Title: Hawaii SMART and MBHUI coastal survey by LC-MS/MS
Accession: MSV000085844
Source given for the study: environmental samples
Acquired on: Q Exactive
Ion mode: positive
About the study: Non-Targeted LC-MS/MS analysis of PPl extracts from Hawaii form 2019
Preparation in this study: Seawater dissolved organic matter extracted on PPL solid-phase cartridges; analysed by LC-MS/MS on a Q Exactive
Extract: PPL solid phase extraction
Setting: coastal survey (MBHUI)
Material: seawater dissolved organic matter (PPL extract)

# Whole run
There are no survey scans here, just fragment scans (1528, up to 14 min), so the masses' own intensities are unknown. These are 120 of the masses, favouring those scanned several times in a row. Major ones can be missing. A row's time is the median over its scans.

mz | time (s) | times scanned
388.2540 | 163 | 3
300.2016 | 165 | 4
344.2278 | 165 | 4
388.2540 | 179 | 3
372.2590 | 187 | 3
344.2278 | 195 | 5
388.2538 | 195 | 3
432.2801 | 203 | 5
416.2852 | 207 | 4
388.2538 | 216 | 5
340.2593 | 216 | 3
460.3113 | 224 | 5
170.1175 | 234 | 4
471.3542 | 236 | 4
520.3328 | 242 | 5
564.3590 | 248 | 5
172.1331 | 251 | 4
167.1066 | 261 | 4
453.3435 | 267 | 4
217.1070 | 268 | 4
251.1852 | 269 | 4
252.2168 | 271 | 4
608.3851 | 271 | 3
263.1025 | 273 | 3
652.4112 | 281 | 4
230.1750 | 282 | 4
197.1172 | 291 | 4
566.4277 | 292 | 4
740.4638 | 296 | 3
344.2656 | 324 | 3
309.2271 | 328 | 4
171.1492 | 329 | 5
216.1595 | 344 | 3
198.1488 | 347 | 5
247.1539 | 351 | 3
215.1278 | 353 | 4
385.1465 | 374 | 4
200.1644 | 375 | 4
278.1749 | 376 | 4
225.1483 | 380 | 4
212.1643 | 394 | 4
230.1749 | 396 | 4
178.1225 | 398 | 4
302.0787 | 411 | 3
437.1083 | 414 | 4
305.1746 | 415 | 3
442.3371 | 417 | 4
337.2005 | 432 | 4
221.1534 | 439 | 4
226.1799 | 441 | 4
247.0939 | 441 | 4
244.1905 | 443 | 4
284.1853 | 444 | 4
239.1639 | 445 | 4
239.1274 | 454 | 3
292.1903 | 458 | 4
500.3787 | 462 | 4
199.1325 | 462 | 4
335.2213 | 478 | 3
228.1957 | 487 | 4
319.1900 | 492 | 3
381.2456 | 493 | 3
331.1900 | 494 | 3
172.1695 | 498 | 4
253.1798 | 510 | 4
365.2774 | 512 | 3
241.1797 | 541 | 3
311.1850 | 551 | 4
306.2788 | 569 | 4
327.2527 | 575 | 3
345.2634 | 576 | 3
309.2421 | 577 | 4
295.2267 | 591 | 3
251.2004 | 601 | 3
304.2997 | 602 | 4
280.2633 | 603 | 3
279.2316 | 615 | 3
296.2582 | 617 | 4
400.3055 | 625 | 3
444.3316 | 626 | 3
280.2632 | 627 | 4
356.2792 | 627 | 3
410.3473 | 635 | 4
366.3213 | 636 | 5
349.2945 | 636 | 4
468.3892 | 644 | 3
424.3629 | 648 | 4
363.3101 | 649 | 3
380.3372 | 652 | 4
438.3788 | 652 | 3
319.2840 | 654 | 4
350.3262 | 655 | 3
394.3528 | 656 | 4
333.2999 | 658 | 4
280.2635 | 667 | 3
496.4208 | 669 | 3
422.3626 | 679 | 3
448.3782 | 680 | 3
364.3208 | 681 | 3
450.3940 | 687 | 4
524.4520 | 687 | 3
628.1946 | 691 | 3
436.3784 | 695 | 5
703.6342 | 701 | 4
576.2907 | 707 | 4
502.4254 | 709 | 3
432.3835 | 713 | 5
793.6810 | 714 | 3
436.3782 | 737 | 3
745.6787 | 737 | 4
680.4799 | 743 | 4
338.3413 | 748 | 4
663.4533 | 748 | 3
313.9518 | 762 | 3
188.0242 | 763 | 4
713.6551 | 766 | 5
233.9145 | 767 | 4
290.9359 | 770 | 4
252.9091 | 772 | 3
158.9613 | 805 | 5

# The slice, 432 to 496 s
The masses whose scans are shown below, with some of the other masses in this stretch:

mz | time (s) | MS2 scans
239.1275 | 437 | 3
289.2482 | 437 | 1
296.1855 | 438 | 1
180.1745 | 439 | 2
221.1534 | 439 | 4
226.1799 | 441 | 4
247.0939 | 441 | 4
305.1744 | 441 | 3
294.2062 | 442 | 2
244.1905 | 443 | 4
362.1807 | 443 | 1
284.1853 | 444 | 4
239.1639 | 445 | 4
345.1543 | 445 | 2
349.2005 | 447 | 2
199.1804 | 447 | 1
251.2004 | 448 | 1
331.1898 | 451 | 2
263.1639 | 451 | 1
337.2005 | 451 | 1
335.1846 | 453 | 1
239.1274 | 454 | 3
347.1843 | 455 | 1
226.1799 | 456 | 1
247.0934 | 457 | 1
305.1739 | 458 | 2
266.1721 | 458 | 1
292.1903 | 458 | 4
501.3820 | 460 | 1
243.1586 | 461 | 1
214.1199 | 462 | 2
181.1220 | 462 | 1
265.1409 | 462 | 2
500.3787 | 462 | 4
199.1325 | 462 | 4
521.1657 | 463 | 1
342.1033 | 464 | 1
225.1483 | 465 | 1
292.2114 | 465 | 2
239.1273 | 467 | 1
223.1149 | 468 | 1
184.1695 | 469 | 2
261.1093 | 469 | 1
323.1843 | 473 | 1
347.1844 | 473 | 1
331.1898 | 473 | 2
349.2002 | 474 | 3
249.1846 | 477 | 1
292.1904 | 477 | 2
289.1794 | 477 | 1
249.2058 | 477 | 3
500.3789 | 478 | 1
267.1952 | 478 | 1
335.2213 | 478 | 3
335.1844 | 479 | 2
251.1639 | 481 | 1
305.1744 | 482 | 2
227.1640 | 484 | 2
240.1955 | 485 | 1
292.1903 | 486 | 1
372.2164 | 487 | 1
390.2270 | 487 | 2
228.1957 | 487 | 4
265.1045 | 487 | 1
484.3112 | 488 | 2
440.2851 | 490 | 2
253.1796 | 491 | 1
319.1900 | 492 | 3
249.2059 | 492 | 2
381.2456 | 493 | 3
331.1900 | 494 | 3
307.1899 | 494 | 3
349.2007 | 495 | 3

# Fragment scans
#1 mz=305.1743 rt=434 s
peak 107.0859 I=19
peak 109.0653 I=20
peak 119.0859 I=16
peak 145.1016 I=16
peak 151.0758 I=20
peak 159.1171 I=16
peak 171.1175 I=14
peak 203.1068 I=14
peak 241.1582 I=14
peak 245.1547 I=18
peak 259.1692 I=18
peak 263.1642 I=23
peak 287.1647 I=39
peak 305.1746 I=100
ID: Composition C18H25O4+; not identified further. (p = 1.00).
Fragment ions:
- 305.1746 C18H25O4+ (precursor)
- 287.1647 C18H23O3+ (loss of H2O)
- 263.1642 C16H23O3+ (loss of C2H2O)
- 259.1692 C17H23O2+ (loss of CH2O2)
- 245.1547 C16H21O2+ (loss of C2H4O2)
- 203.1068 C13H15O2+ (loss of C5H10O2)
- 171.1175 C13H15+ (loss of C5H10O4)
- 159.1171 C12H15+ (loss of C6H10O4)
- 151.0758 C9H11O2+ (loss of C9H14O2)
- 145.1016 C11H13+ (loss of C7H12O4)
- 119.0859 C9H11+ (loss of C9H14O4)
- 109.0653 C7H9O+ (loss of C11H16O3)
- 107.0859 C8H11+ (loss of C10H14O4)

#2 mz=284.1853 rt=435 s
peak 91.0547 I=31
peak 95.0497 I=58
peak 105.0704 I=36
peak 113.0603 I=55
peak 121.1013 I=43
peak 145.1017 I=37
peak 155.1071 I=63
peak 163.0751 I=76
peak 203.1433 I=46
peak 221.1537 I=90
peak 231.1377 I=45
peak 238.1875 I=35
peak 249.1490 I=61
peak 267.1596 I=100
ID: Ion C15H26NO4+, likely [M+NH4]+ of C15H22O4; structure open. (p = 0.97).
Fragment ions:
- 267.1596 C15H23O4+ (loss of NH3)
- 249.1490 C15H21O3+ (loss of H2O + NH3)
- 231.1377 C15H19O2+ (loss of 2 H2O + NH3)
- 221.1537 C14H21O2+ (loss of CH5NO2)
- 203.1433 C14H19O+
- 155.1071 C9H15O2+ (loss of C6H11NO2)
- 145.1017 C11H13+
- 113.0603 C6H9O2+ (loss of C9H17NO2)
- 105.0704 C8H9+ (loss of C7H17NO4)
- 95.0497 C6H7O+ (loss of C9H19NO3)
- 91.0547 C7H7+ (loss of C8H19NO4)

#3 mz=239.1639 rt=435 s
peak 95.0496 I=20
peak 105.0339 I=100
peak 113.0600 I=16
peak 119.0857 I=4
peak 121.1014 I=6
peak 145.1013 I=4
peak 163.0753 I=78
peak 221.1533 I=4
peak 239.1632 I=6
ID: Composition C14H23O3+; not identified further. (p = 0.96).
Fragment ions:
- 239.1632 C14H23O3+ (precursor)
- 221.1533 C14H21O2+ (loss of H2O)
- 119.0857 C9H11+ (loss of C5H12O3)
- 113.0600 C6H9O2+ (loss of C8H14O)
- 105.0339 C7H5O+
- 95.0496 C6H7O+ (loss of C8H16O2)

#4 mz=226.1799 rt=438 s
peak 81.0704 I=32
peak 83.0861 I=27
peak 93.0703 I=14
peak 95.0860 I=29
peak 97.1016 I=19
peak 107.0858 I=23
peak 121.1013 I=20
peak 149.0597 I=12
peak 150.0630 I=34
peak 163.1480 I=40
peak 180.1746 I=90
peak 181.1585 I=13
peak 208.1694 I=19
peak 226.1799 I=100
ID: Composition C13H24NO2+; not identified further. (p = 1.00).
Fragment ions:
- 226.1799 C13H24NO2+ (precursor)
- 208.1694 C13H22NO+ (loss of H2O)
- 181.1585 C12H21O+ (loss of CH3NO)
- 180.1746 C12H22N+ (loss of CH2O2)
- 163.1480 C12H19+ (loss of CH5NO2)
- 107.0858 C8H11+ (loss of C5H13NO2)
- 97.1016 C7H13+ (loss of C6H11NO2)
- 95.0860 C7H11+ (loss of C6H13NO2)
- 93.0703 C7H9+ (loss of C6H15NO2)
- 83.0861 C6H11+ (loss of C7H13NO2)
- 81.0704 C6H9+ (loss of C7H15NO2)
Candidates, with the chance of each:
- 13-amino-13-oxotridecanoic acid, NC(=O)CCCCCCCCCCCC(=O)O as [M+H-H2O]+ (in silico), p=9%
- azacyclotetradecane-2,14-dione, O=C1CCCCCCCCCCCC(=O)N1 as [M+H]+, p=3%
- 12-(methylamino)-12-oxododecanoic acid, CNC(=O)CCCCCCCCCCC(=O)O as [M+H-H2O]+, p=3%
- not listed, p=85%

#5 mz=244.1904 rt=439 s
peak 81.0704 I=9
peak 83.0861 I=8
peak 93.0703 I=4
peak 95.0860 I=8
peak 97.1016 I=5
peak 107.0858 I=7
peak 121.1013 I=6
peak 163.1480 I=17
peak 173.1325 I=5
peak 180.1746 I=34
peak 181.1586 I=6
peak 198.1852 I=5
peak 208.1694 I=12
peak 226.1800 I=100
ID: Ion C13H26NO3+, likely [M+H]+ of C13H25NO3; structure open. (p = 0.99). Class: Fatty Acyls.
Fragment ions:
- 226.1800 C13H24NO2+ (loss of H2O)
- 208.1694 C13H22NO+ (loss of 2 H2O)
- 198.1852 C12H24NO+ (loss of CH2O2)
- 181.1586 C12H21O+ (loss of CH5NO2)
- 180.1746 C12H22N+ (loss of CH2O2 + H2O)
- 173.1325 C13H17+
- 163.1480 C12H19+
- 107.0858 C8H11+
- 97.1016 C7H13+ (loss of C6H13NO3)
- 95.0860 C7H11+ (loss of C6H15NO3)
- 83.0861 C6H11+ (loss of C7H15NO3)
- 81.0704 C6H9+ (loss of C7H17NO3)
Candidates for C13H25NO3 [M+H]+, with the chance of each:
- 13-amino-13-oxotridecanoic acid, NC(=O)CCCCCCCCCCCC(=O)O (in silico), p=21%
- not listed, p=79%

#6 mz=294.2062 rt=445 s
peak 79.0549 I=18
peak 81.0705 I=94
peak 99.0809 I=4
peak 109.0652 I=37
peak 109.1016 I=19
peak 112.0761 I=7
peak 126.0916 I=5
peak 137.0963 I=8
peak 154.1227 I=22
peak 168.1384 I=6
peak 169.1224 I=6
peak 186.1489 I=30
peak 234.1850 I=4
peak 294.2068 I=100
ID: Composition C17H28NO3+; not identified further. (p = 0.99).
Fragment ions:
- 294.2068 C17H28NO3+ (precursor)
- 186.1489 C10H20NO2+ (loss of C7H8O)
- 169.1224 C10H17O2+ (loss of C7H11NO)
- 168.1384 C10H18NO+ (loss of C7H10O2)
- 154.1227 C9H16NO+ (loss of C8H12O2)
- 137.0963 C9H13O+ (loss of C8H15NO2)
- 126.0916 C7H12NO+ (loss of C10H16O2)
- 112.0761 C6H10NO+ (loss of C11H18O2)
- 109.1016 C8H13+ (loss of C9H15NO3)
- 109.0652 C7H9O+ (loss of C10H19NO2)
- 99.0809 C6H11O+ (loss of C11H17NO2)
- 81.0705 C6H9+
- 79.0549 C6H7+

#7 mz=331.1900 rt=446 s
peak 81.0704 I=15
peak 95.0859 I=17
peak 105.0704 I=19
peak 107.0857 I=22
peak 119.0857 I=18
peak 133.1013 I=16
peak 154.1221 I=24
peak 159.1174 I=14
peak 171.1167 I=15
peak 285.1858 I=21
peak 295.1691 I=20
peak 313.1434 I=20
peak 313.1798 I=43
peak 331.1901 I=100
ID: Composition C20H27O4+; not identified further. (p = 0.99).
Fragment ions:
- 331.1901 C20H27O4+ (precursor)
- 313.1798 C20H25O3+ (loss of H2O)
- 295.1691 C20H23O2+ (loss of 2 H2O)
- 285.1858 C19H25O2+ (loss of CH2O2)
- 171.1167 C13H15+ (loss of C7H12O4)
- 159.1174 C12H15+ (loss of C8H12O4)
- 133.1013 C10H13+ (loss of C10H14O4)
- 119.0857 C9H11+
- 107.0857 C8H11+
- 105.0704 C8H9+
- 95.0859 C7H11+
- 81.0704 C6H9+

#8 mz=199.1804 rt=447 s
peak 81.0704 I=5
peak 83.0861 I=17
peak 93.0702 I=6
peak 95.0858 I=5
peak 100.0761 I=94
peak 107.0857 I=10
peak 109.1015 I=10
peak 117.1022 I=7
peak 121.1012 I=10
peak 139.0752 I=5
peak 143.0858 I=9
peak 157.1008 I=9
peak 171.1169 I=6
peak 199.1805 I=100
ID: Ion C11H23N2O+, likely [M+H]+ of C11H22N2O; structure open. (p = 0.96).
Fragment ions:
- 199.1805 C11H23N2O+ (precursor)
- 117.1022 C5H13N2O+ (loss of C6H10)
- 109.1015 C8H13+ (loss of C3H10N2O)
- 107.0857 C8H11+
- 100.0761 C5H10NO+ (loss of C6H13N)
- 95.0858 C7H11+ (loss of C4H12N2O)
- 93.0702 C7H9+
- 83.0861 C6H11+ (loss of C5H12N2O)
- 81.0704 C6H9+ (loss of C5H14N2O)

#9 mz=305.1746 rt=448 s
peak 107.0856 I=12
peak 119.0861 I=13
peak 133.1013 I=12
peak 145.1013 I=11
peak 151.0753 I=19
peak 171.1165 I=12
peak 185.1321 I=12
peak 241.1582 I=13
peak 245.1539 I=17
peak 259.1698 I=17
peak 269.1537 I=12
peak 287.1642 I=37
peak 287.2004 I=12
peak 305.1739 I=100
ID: Level 3: related to the [M+H]+ ion of parthenolide, C=C1C(=O)OC2C1CCC(C)=CCCC1(C)OC21, with +C3H4O (+56.0262 Da). Formula C18H24O4, [M+H]+. The formula is firmer than the structure.
Fragment ions:
- 305.1739 C18H25O4+ (precursor)
- 287.1642 C18H23O3+ (loss of H2O)
- 269.1537 C18H21O2+ (loss of 2 H2O)
- 259.1698 C17H23O2+ (loss of CH2O2)
- 245.1539 C16H21O2+ (loss of C2H4O2)
- 185.1321 C14H17+ (loss of C4H8O4)
- 171.1165 C13H15+ (loss of C5H10O4)
- 151.0753 C9H11O2+ (loss of C9H14O2)
- 145.1013 C11H13+ (loss of C7H12O4)
- 133.1013 C10H13+ (loss of C8H12O4)
- 119.0861 C9H11+ (loss of C9H14O4)
- 107.0856 C8H11+ (loss of C10H14O4)

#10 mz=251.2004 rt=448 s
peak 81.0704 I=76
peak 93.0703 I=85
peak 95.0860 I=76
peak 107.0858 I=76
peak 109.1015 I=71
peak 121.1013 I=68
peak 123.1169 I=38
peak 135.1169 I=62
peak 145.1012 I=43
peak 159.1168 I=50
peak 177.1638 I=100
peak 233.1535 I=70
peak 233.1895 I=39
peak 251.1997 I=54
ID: Composition C16H27O2+; not identified further. (p = 1.00).
Fragment ions:
- 251.1997 C16H27O2+ (precursor)
- 177.1638 C13H21+ (loss of C3H6O2)
- 135.1169 C10H15+ (loss of C6H12O2)
- 123.1169 C9H15+ (loss of C7H12O2)
- 109.1015 C8H13+ (loss of C8H14O2)
- 107.0858 C8H11+ (loss of C8H16O2)
- 95.0860 C7H11+ (loss of C9H16O2)
- 93.0703 C7H9+ (loss of C9H18O2)
- 81.0704 C6H9+ (loss of C10H18O2)

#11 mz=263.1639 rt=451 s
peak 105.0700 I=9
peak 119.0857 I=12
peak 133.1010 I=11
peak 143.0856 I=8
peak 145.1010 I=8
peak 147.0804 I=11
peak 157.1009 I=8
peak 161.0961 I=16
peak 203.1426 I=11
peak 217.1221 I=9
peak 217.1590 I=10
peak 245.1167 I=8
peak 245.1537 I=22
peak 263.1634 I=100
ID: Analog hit: parthenolide | C=C1C(=O)OC2C1CCC(C)=CCCC1(C)OC21 | [M+H]+ | delta +14.0157 | +CH2. Likely C16H22O3, observed as [M+H]+. Reads as one more CH2 (methylated form or homolog). The scaffold is a hypothesis.
Fragment ions:
- 263.1634 C16H23O3+ (precursor)
- 245.1537 C16H21O2+ (loss of H2O)
- 217.1590 C15H21O+ (loss of CH2O2)
- 217.1221 C14H17O2+ (loss of C2H6O)
- 203.1426 C14H19O+ (loss of C2H4O2)
- 161.0961 C11H13O+ (loss of C5H10O2)
- 157.1009 C12H13+ (loss of C4H10O3)
- 147.0804 C10H11O+ (loss of C6H12O2)
- 145.1010 C11H13+ (loss of C5H10O3)
- 143.0856 C11H11+ (loss of C5H12O3)
- 133.1010 C10H13+ (loss of C6H10O3)
- 119.0857 C9H11+ (loss of C7H12O3)
- 105.0700 C8H9+ (loss of C8H14O3)

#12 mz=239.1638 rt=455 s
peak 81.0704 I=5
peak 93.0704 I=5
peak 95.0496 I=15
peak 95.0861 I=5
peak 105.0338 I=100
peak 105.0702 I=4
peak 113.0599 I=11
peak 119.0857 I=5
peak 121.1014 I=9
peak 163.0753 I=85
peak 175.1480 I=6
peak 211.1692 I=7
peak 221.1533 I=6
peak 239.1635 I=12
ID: Composition C14H23O3+; not identified further. (p = 0.96).
Fragment ions:
- 239.1635 C14H23O3+ (precursor)
- 221.1533 C14H21O2+ (loss of H2O)
- 211.1692 C13H23O2+ (loss of CO)
- 175.1480 C13H19+ (loss of CH2O2 + H2O)
- 119.0857 C9H11+ (loss of C5H12O3)
- 113.0599 C6H9O2+ (loss of C8H14O)
- 105.0702 C8H9+ (loss of C6H14O3)
- 105.0338 C7H5O+
- 95.0861 C7H11+ (loss of C7H12O3)
- 95.0496 C6H7O+ (loss of C8H16O2)
- 93.0704 C7H9+ (loss of C7H14O3)
- 81.0704 C6H9+ (loss of C8H14O3)

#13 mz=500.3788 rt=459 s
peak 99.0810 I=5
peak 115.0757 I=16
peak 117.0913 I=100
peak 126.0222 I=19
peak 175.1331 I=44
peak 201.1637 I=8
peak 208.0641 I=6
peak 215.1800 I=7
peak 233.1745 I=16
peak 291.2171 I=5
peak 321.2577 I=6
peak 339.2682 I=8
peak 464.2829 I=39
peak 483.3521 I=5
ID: [M+NH4]+ of C24H50O9; probably PPG (8), CC(O)COC(C)COC(C)COC(C)COC(C)COC(C)COC(C)COC(C)CO or a near isomer. (p = 0.82).
Fragment ions:
- 483.3521 C24H51O9+ (loss of NH3)
- 233.1745 C12H25O4+
- 215.1800 C16H23+
- 201.1637 C15H21+
- 175.1331 C9H19O3+
- 117.0913 C6H13O2+
- 115.0757 C6H11O2+
- 99.0810 C6H11O+
Candidates for C24H50O9 [M+NH4]+, with the chance of each:
- PPG (8), CC(O)COC(C)COC(C)COC(C)COC(C)COC(C)COC(C)COC(C)CO, p=21%
- not listed, p=79%

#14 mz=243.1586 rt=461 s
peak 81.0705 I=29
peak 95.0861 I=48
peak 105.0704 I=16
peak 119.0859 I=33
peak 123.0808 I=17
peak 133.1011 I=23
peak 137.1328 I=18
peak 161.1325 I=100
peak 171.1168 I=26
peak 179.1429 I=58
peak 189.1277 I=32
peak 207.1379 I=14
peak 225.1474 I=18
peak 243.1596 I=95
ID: A weak lead: FA 13:2;O2, C13H22O4, [M+H]+. (p = 0.51).
Fragment ions:
- 243.1596 C13H23O4+ (precursor)
- 207.1379 C13H19O2+ (loss of 2 H2O)
- 189.1277 C13H17O+ (loss of 3 H2O)
- 179.1429 C12H19O+ (loss of CH2O2 + H2O)
- 171.1168 C13H15+
- 161.1325 C12H17+
- 137.1328 C10H17+ (loss of C3H6O4)
- 133.1011 C10H13+
- 123.0808 C8H11O+ (loss of C5H12O3)
- 119.0859 C9H11+
- 105.0704 C8H9+
- 95.0861 C7H11+ (loss of C6H12O4)
- 81.0705 C6H9+ (loss of C7H14O4)

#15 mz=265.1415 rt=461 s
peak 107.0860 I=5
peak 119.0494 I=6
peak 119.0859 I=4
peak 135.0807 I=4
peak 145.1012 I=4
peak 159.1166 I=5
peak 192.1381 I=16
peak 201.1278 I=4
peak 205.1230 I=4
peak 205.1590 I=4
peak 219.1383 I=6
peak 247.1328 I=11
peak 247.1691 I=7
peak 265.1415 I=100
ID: Appears at about the same time as scan 14, and together they fit one molecule, C13H22O4, as [M+H]+ there and [M+Na]+ here. So this ion is probably C13H22NaO4+.
Fragment ions:
- 265.1415 C13H22NaO4+ (precursor)
- 205.1230 C13H17O2+
- 159.1166 C12H15+
- 145.1012 C11H13+
- 135.0807 C9H11O+
- 119.0859 C9H11+
- 119.0494 C8H7O+
- 107.0860 C8H11+ (loss of C5H11NaO4)

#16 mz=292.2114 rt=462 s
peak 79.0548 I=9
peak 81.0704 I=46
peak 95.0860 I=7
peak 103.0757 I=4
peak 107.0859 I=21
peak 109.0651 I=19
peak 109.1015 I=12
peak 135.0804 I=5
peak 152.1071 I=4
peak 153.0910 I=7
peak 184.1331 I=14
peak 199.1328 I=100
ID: Best ion formula, uncertain: C14H30NO5+. (p = 0.69).
Fragment ions:
- 199.1328 C11H19O3+
- 153.0910 C9H13O2+
- 152.1071 C9H14NO+
- 135.0804 C9H11O+
- 109.1015 C8H13+
- 109.0651 C7H9O+
- 107.0859 C8H11+
- 95.0860 C7H11+
- 81.0704 C6H9+
- 79.0548 C6H7+

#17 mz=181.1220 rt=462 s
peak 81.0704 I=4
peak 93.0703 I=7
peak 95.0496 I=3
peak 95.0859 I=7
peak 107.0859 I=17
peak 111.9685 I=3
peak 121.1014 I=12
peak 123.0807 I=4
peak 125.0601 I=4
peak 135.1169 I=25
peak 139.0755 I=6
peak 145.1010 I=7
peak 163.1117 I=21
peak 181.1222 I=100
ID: Putatively Dihydroactinidiolide (C11H16O2, [M+H]+): CC1(C)CCCC2(C)OC(=O)C=C12.
Fragment ions:
- 181.1222 C11H17O2+ (precursor)
- 163.1117 C11H15O+ (loss of H2O)
- 145.1010 C11H13+ (loss of 2 H2O)
- 139.0755 C8H11O2+ (loss of C3H6)
- 135.1169 C10H15+ (loss of CH2O2)
- 125.0601 C7H9O2+ (loss of C4H8)
- 123.0807 C8H11O+ (loss of C3H6O)
- 107.0859 C8H11+ (loss of C3H6O2)
- 95.0859 C7H11+ (loss of C4H6O2)
- 93.0703 C7H9+ (loss of C4H8O2)
- 81.0704 C6H9+ (loss of C5H8O2)

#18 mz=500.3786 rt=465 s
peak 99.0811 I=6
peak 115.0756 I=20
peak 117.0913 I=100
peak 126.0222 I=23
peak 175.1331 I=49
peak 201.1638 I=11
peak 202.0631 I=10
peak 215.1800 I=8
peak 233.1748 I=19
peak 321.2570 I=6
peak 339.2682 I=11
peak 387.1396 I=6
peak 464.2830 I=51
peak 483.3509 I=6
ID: [M+NH4]+ of C24H50O9; probably PPG (8), CC(O)COC(C)COC(C)COC(C)COC(C)COC(C)COC(C)COC(C)CO or a near isomer. (p = 0.82).
Fragment ions:
- 233.1748 C12H25O4+
- 215.1800 C16H23+
- 201.1638 C15H21+
- 175.1331 C9H19O3+
- 117.0913 C6H13O2+
- 115.0756 C6H11O2+
- 99.0811 C6H11O+
Candidates for C24H50O9 [M+NH4]+, with the chance of each:
- PPG (8), CC(O)COC(C)COC(C)COC(C)COC(C)COC(C)COC(C)COC(C)CO, p=21%
- not listed, p=79%

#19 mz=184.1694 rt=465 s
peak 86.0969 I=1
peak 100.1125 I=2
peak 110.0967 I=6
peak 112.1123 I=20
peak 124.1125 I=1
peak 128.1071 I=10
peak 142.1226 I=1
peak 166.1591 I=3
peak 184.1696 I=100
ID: Ion C11H22NO+, likely [M+H]+ of C11H21NO; structure open. (p = 0.97).
Fragment ions:
- 184.1696 C11H22NO+ (precursor)
- 166.1591 C11H20N+ (loss of H2O)
- 142.1226 C8H16NO+ (loss of C3H6)
- 128.1071 C7H14NO+ (loss of C4H8)
- 124.1125 C8H14N+ (loss of C3H8O)
- 112.1123 C7H14N+ (loss of C4H8O)
- 110.0967 C7H12N+ (loss of C4H10O)
- 100.1125 C6H14N+ (loss of C5H8O)
- 86.0969 C5H12N+ (loss of C6H10O)

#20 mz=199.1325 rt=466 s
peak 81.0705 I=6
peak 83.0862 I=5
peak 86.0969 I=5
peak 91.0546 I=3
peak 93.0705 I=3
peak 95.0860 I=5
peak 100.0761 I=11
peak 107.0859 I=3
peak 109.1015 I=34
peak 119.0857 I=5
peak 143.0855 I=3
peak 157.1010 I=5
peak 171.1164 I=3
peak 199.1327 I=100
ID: By mass alone: 109.1015 C8H13+, 107.0859 C8H11+, 95.0860 C7H11+, 93.0705 C7H9+, 83.0862 C6H11+, 81.0705 C6H9+.

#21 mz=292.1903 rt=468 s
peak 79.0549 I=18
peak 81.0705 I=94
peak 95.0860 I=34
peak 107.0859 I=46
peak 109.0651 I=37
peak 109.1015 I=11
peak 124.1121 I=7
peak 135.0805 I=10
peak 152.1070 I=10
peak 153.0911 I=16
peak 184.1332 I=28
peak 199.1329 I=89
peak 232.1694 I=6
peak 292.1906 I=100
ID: Composition C17H26NO3+; not identified further. (p = 0.97).
Fragment ions:
- 292.1906 C17H26NO3+ (precursor)
- 232.1694 C15H22NO+ (loss of C2H4O2)
- 199.1329 C11H19O3+ (loss of C6H7N)
- 184.1332 C10H18NO2+ (loss of C7H8O)
- 153.0911 C9H13O2+ (loss of C8H13NO)
- 152.1070 C9H14NO+ (loss of C8H12O2)
- 135.0805 C9H11O+ (loss of C8H15NO2)
- 124.1121 C8H14N+ (loss of C9H12O3)
- 109.1015 C8H13+ (loss of C9H13NO3)
- 109.0651 C7H9O+ (loss of C10H17NO2)
- 107.0859 C8H11+ (loss of C9H15NO3)
- 95.0860 C7H11+ (loss of C10H15NO3)
- 81.0705 C6H9+
- 79.0549 C6H7+

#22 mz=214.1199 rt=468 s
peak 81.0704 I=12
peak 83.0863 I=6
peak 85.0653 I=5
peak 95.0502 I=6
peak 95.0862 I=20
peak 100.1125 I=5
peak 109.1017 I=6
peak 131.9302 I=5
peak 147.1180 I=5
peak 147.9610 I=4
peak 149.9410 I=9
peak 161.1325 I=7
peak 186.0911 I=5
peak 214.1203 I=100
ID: Best ion formula, uncertain: C12H17NNaO+. This spectrum alone may not be enough to confirm it. (p = 0.61).
Fragment ions:
- 214.1203 C12H17NNaO+ (precursor)
- 161.1325 C12H17+ (loss of NNaO)
- 147.1180 C11H15+ (loss of CH2NNaO)
- 109.1017 C8H13+ (loss of C4H4NNaO)
- 100.1125 C6H14N+ (loss of C6H3NaO)
- 95.0862 C7H11+ (loss of C5H6NNaO)
- 95.0502 C6H7O+ (loss of C6H10NNa)
- 85.0653 C5H9O+ (loss of C7H8NNa)
- 83.0863 C6H11+ (loss of C6H6NNaO)
- 81.0704 C6H9+ (loss of C6H8NNaO)

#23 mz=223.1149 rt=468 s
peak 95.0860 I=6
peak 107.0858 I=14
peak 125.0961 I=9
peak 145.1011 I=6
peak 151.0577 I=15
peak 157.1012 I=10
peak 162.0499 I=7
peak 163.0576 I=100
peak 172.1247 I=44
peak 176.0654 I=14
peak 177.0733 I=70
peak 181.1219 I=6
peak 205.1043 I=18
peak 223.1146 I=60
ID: Composition C13H19OS+; not identified further. (p = 0.97).
Fragment ions:
- 223.1146 C13H19OS+ (precursor)
- 205.1043 C13H17S+ (loss of H2O)
- 177.0733 C11H13S+ (loss of C2H6O)
- 176.0654 C11H12S+•
- 172.1247 C13H16+•
- 163.0576 C10H11S+ (loss of C3H8O)
- 157.1012 C12H13+
- 151.0577 C9H11S+ (loss of C4H8O)
- 145.1011 C11H13+ (loss of C2H6OS)
- 125.0961 C8H13O+ (loss of C5H6S)
- 107.0858 C8H11+ (loss of C5H8OS)
- 95.0860 C7H11+ (loss of C6H8OS)

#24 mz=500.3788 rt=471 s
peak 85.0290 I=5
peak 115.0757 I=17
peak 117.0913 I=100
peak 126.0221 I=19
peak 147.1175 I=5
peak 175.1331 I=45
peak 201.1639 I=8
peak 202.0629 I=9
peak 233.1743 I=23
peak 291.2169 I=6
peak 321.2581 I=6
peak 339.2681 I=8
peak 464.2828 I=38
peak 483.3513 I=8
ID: [M+NH4]+ of C24H50O9; probably PPG (8), CC(O)COC(C)COC(C)COC(C)COC(C)COC(C)COC(C)COC(C)CO or a near isomer. (p = 0.81). Class: Organooxygen compounds.
Fragment ions:
- 201.1639 C15H21+
- 175.1331 C9H19O3+
- 147.1175 C11H15+
- 117.0913 C6H13O2+
- 115.0757 C6H11O2+
- 85.0290 C4H5O2+
Candidates for C24H50O9 [M+NH4]+, with the chance of each:
- PPG (8), CC(O)COC(C)COC(C)COC(C)COC(C)COC(C)COC(C)COC(C)CO, p=21%
- not listed, p=79%

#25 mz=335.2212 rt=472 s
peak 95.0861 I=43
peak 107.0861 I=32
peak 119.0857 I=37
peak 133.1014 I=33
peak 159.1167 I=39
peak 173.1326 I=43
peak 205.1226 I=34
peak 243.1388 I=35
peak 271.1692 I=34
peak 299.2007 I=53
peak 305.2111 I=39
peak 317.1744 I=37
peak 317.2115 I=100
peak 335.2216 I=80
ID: Composition C20H31O4+; not identified further. (p = 1.00).
Fragment ions:
- 335.2216 C20H31O4+ (precursor)
- 317.2115 C20H29O3+ (loss of H2O)
- 305.2111 C19H29O3+ (loss of CH2O)
- 299.2007 C20H27O2+ (loss of 2 H2O)
- 271.1692 C18H23O2+
- 205.1226 C13H17O2+ (loss of C7H14O2)
- 173.1326 C13H17+ (loss of C7H14O4)
- 159.1167 C12H15+ (loss of C8H16O4)
- 133.1014 C10H13+
- 119.0857 C9H11+
- 107.0861 C8H11+
- 95.0861 C7H11+

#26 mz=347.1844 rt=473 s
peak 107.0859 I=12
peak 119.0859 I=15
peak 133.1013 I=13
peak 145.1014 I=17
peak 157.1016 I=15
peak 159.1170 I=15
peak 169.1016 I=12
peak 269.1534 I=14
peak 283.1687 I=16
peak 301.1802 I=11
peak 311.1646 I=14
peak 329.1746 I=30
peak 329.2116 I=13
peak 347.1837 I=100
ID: Neutral losses: H2O to 329.1746, 2 H2O to 311.1646, CH2O2 to 301.1802, CH2O2 + H2O to 283.1687. By mass alone: 169.1016 C13H13+, 159.1170 C12H15+, 157.1016 C12H13+, 145.1014 C11H13+, 133.1013 C10H13+, 119.0859 C9H11+, 107.0859 C8H11+.

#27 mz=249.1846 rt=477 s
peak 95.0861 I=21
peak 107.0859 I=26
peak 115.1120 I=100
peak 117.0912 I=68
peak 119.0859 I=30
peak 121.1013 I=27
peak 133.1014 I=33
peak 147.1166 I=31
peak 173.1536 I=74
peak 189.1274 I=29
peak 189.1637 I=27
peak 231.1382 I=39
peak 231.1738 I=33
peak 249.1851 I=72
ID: Composition C16H25O2+; not identified further. (p = 1.00).
Fragment ions:
- 249.1851 C16H25O2+ (precursor)
- 189.1637 C14H21+ (loss of C2H4O2)
- 189.1274 C13H17O+ (loss of C3H8O)
- 173.1536 C10H21O2+ (loss of C6H4)
- 147.1166 C11H15+ (loss of C5H10O2)
- 133.1014 C10H13+ (loss of C6H12O2)
- 119.0859 C9H11+ (loss of C7H14O2)
- 117.0912 C6H13O2+ (loss of C10H12)
- 115.1120 C7H15O+ (loss of C9H10O)
- 107.0859 C8H11+ (loss of C8H14O2)
- 95.0861 C7H11+ (loss of C9H14O2)

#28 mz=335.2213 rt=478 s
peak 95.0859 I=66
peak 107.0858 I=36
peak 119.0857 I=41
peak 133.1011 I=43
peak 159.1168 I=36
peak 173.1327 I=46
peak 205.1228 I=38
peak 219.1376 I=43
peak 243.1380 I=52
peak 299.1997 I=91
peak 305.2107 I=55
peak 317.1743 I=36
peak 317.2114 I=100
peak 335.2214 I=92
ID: Ion C20H31O4+, likely [M+H]+ of C20H30O4; structure open. (p = 0.81).
Fragment ions:
- 335.2214 C20H31O4+ (precursor)
- 317.2114 C20H29O3+ (loss of H2O)
- 305.2107 C19H29O3+ (loss of CH2O)
- 219.1376 C14H19O2+ (loss of C6H12O2)
- 205.1228 C13H17O2+ (loss of C7H14O2)
- 173.1327 C13H17+ (loss of C7H14O4)
- 159.1168 C12H15+ (loss of C8H16O4)
- 133.1011 C10H13+
- 119.0857 C9H11+
- 107.0858 C8H11+
- 95.0859 C7H11+

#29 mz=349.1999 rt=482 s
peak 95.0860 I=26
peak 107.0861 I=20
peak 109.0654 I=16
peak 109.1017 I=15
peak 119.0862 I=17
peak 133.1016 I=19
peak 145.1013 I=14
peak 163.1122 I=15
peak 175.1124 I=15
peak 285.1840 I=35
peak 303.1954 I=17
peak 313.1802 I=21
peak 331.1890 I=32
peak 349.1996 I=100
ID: Neutral losses: 2 H2O to 313.1802, CH2O2 to 303.1954, CH2O2 + H2O to 285.1840. By mass alone: 163.1122 C11H15O+, 145.1013 C11H13+, 133.1016 C10H13+, 119.0862 C9H11+, 109.1017 C8H13+, 109.0654 C7H9O+, 107.0861 C8H11+, 95.0860 C7H11+.

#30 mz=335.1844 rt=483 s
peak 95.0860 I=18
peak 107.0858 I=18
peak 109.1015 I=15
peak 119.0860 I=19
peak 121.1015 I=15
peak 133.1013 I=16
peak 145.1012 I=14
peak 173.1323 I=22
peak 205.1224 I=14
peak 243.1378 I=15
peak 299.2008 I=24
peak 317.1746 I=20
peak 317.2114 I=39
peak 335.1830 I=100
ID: Neutral losses: H2O to 317.1746, C6H10O5 to 173.1323. By mass alone: 173.1323 C13H17+, 145.1012 C11H13+, 133.1013 C10H13+, 119.0860 C9H11+, 109.1015 C8H13+, 107.0858 C8H11+, 95.0860 C7H11+.

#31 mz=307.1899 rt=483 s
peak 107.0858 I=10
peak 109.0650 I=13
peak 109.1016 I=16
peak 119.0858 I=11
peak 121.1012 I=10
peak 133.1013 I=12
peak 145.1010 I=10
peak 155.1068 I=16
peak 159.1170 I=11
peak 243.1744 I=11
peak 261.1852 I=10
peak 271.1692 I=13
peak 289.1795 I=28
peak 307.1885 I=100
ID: Neutral losses: H2O to 289.1795, 2 H2O to 271.1692, CH2O2 to 261.1852, CH2O2 + H2O to 243.1744. By mass alone: 159.1170 C12H15+, 155.1068 C9H15O2+, 145.1010 C11H13+, 133.1013 C10H13+, 119.0858 C9H11+, 109.1016 C8H13+, 109.0650 C7H9O+, 107.0858 C8H11+.

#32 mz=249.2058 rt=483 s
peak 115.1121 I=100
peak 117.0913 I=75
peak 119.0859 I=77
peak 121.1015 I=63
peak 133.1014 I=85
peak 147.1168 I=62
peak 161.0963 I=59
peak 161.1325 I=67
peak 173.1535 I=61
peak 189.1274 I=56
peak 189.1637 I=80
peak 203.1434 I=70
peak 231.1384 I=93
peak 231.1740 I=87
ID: Ion C13H29O4+, likely [M+H]+ of C13H28O4; structure open.

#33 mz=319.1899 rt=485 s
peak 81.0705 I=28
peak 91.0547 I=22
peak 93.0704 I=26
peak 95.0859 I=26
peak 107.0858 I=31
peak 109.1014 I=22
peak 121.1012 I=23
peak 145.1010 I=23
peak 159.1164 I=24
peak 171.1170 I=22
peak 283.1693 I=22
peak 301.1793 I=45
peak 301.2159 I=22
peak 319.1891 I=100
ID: Neutral losses: H2O to 301.1793, 2 H2O to 283.1693. By mass alone: 171.1170 C13H15+, 145.1010 C11H13+, 109.1014 C8H13+, 107.0858 C8H11+, 95.0859 C7H11+, 93.0704 C7H9+, 91.0547 C7H7+, 81.0705 C6H9+. Often a marker: 91.0547 (benzyl or tropylium); isomers are possible.

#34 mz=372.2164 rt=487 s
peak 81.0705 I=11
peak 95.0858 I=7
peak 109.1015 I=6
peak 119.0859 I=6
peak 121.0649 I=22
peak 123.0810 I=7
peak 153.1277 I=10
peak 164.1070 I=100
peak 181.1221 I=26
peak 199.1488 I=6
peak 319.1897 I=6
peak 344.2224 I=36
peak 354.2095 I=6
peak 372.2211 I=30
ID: Composition C22H30NO4+; not identified further. (p = 0.98).
Fragment ions:
- 372.2211 C22H30NO4+ (precursor)
- 344.2224 C21H30NO3+ (loss of CO)
- 199.1488 C15H19+ (loss of C7H11NO4)
- 181.1221 C11H17O2+ (loss of C11H13NO2)
- 164.1070 C10H14NO+
- 153.1277 C10H17O+
- 123.0810 C8H11O+
- 121.0649 C8H9O+
- 119.0859 C9H11+
- 109.1015 C8H13+
- 95.0858 C7H11+
- 81.0705 C6H9+

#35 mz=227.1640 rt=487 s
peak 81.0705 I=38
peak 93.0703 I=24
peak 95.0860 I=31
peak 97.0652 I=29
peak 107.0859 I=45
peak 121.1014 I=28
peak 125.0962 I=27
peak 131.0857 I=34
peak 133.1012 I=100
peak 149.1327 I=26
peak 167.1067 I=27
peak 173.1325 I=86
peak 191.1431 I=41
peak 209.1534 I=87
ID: Composition C13H23O3+; not identified further. (p = 1.00).
Fragment ions:
- 209.1534 C13H21O2+ (loss of H2O)
- 191.1431 C13H19O+ (loss of 2 H2O)
- 173.1325 C13H17+ (loss of 3 H2O)
- 167.1067 C10H15O2+ (loss of C3H8O)
- 149.1327 C11H17+ (loss of C2H6O3)
- 133.1012 C10H13+
- 131.0857 C10H11+
- 125.0962 C8H13O+ (loss of C5H10O2)
- 107.0859 C8H11+ (loss of C5H12O3)
- 97.0652 C6H9O+ (loss of C7H14O2)
- 95.0860 C7H11+ (loss of C6H12O3)
- 93.0703 C7H9+ (loss of C6H14O3)
- 81.0705 C6H9+ (loss of C7H14O3)

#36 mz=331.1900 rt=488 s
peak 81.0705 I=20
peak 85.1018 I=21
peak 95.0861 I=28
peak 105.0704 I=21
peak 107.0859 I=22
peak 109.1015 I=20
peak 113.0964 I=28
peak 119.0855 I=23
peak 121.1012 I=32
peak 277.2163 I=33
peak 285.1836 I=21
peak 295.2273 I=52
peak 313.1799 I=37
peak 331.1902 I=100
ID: Composition C20H27O4+; not identified further. (p = 1.00).
Fragment ions:
- 331.1902 C20H27O4+ (precursor)
- 313.1799 C20H25O3+ (loss of H2O)
- 119.0855 C9H11+
- 113.0964 C7H13O+
- 109.1015 C8H13+
- 107.0859 C8H11+
- 105.0704 C8H9+
- 95.0861 C7H11+
- 85.1018 C6H13+
- 81.0705 C6H9+

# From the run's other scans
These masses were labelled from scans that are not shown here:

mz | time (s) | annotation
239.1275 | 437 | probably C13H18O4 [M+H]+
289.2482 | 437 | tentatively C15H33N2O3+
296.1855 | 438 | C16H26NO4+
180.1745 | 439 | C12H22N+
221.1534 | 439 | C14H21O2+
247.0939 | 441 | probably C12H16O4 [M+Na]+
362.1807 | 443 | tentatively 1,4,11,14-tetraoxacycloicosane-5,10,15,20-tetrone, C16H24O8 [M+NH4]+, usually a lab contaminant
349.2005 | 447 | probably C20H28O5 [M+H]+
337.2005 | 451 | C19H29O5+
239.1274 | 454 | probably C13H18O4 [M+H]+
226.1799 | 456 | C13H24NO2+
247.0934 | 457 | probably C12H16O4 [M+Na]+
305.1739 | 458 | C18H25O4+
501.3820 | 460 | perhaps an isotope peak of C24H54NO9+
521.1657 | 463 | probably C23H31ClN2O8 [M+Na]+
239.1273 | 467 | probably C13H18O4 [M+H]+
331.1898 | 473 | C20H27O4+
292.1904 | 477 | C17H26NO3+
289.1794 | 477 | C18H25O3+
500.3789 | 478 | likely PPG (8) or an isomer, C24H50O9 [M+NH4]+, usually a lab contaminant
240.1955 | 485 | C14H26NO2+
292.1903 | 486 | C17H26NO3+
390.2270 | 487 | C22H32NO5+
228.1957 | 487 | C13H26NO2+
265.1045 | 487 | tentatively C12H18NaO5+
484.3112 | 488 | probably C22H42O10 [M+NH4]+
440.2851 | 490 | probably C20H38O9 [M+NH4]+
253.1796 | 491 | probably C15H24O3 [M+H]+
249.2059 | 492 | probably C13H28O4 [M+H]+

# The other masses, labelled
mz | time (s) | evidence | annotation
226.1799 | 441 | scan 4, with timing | probably [M+H-H2O]+ of the molecule that gives 244.1905 (C13H25NO3)
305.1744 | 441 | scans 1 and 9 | probably C18H24O4 [M+H]+
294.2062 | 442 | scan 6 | C17H28NO3+
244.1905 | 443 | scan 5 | probably C13H25NO3 [M+H]+
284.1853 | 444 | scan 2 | probably C15H22O4 [M+NH4]+
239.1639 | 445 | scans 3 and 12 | C14H23O3+
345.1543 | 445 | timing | probably [M+H]+ of the molecule that gives 362.1807 (C16H24O8), usually a lab contaminant
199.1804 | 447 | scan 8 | probably C11H22N2O [M+H]+
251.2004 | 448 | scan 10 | C16H27O2+
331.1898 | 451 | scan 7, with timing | probably [M+H-H2O]+ of the molecule that gives 349.2005 (C20H28O5)
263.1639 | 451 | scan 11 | probably C16H22O3 [M+H]+
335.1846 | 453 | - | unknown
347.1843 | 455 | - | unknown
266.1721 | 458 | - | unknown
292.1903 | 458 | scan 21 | C17H26NO3+
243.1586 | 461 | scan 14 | tentatively FA 13:2;O2, C13H22O4 [M+H]+
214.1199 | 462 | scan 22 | tentatively C12H17NNaO+
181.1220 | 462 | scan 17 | putatively Dihydroactinidiolide, C11H16O2 [M+H]+
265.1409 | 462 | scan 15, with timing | probably [M+Na]+ of the molecule that gives 243.1586 (tentatively FA 13:2;O2)
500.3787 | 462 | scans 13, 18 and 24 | likely PPG (8) or an isomer, C24H50O9 [M+NH4]+, usually a lab contaminant
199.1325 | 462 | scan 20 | unknown
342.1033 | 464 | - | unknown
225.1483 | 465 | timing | probably [M+H-H2O]+ of the molecule that gives 243.1586 (tentatively FA 13:2;O2)
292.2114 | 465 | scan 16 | tentatively C14H30NO5+
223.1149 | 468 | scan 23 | C13H19OS+
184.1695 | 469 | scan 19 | probably C11H21NO [M+H]+
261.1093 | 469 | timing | probably [M+Na]+ of the molecule that gives 239.1273 (C13H18O4)
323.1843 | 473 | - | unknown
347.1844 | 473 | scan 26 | unknown
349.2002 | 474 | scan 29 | unknown
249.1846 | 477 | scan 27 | C16H25O2+
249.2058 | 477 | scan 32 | probably C13H28O4 [M+H]+
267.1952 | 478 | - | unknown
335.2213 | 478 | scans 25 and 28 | probably C20H30O4 [M+H]+
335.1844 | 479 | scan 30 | unknown
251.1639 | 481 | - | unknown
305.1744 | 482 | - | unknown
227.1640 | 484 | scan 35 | C13H23O3+
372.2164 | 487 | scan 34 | C22H30NO4+
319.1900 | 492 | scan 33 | unknown
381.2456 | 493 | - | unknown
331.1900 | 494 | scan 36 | C20H27O4+
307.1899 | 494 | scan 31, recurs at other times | unknown (perhaps background, or a peak's tail)
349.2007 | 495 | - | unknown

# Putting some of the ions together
- At 443 s, 2 masses probably come from one molecule, C13H25NO3: 244.1905 [M+H]+ and 226.1799 [M+H-H2O]+.
- At 443 s, 2 masses probably come from one molecule, tentatively 1,4,11,14-tetraoxacycloicosane-5,10,15,20-tetrone (C16H24O8), usually a lab contaminant: 362.1807 [M+NH4]+ and 345.1543 [M+H]+.
- At 447 s, 2 masses probably come from one molecule, C20H28O5: 349.2005 [M+H]+ and 331.1898 [M+H-H2O]+.
- At 461 s, 3 masses probably come from one molecule, tentatively FA 13:2;O2 (C13H22O4): 243.1586 [M+H]+, 265.1409 [M+Na]+ and 225.1483 [M+H-H2O]+.
- At 467 s, 2 masses probably come from one molecule, C13H18O4: 239.1273 [M+H]+ and 261.1093 [M+Na]+.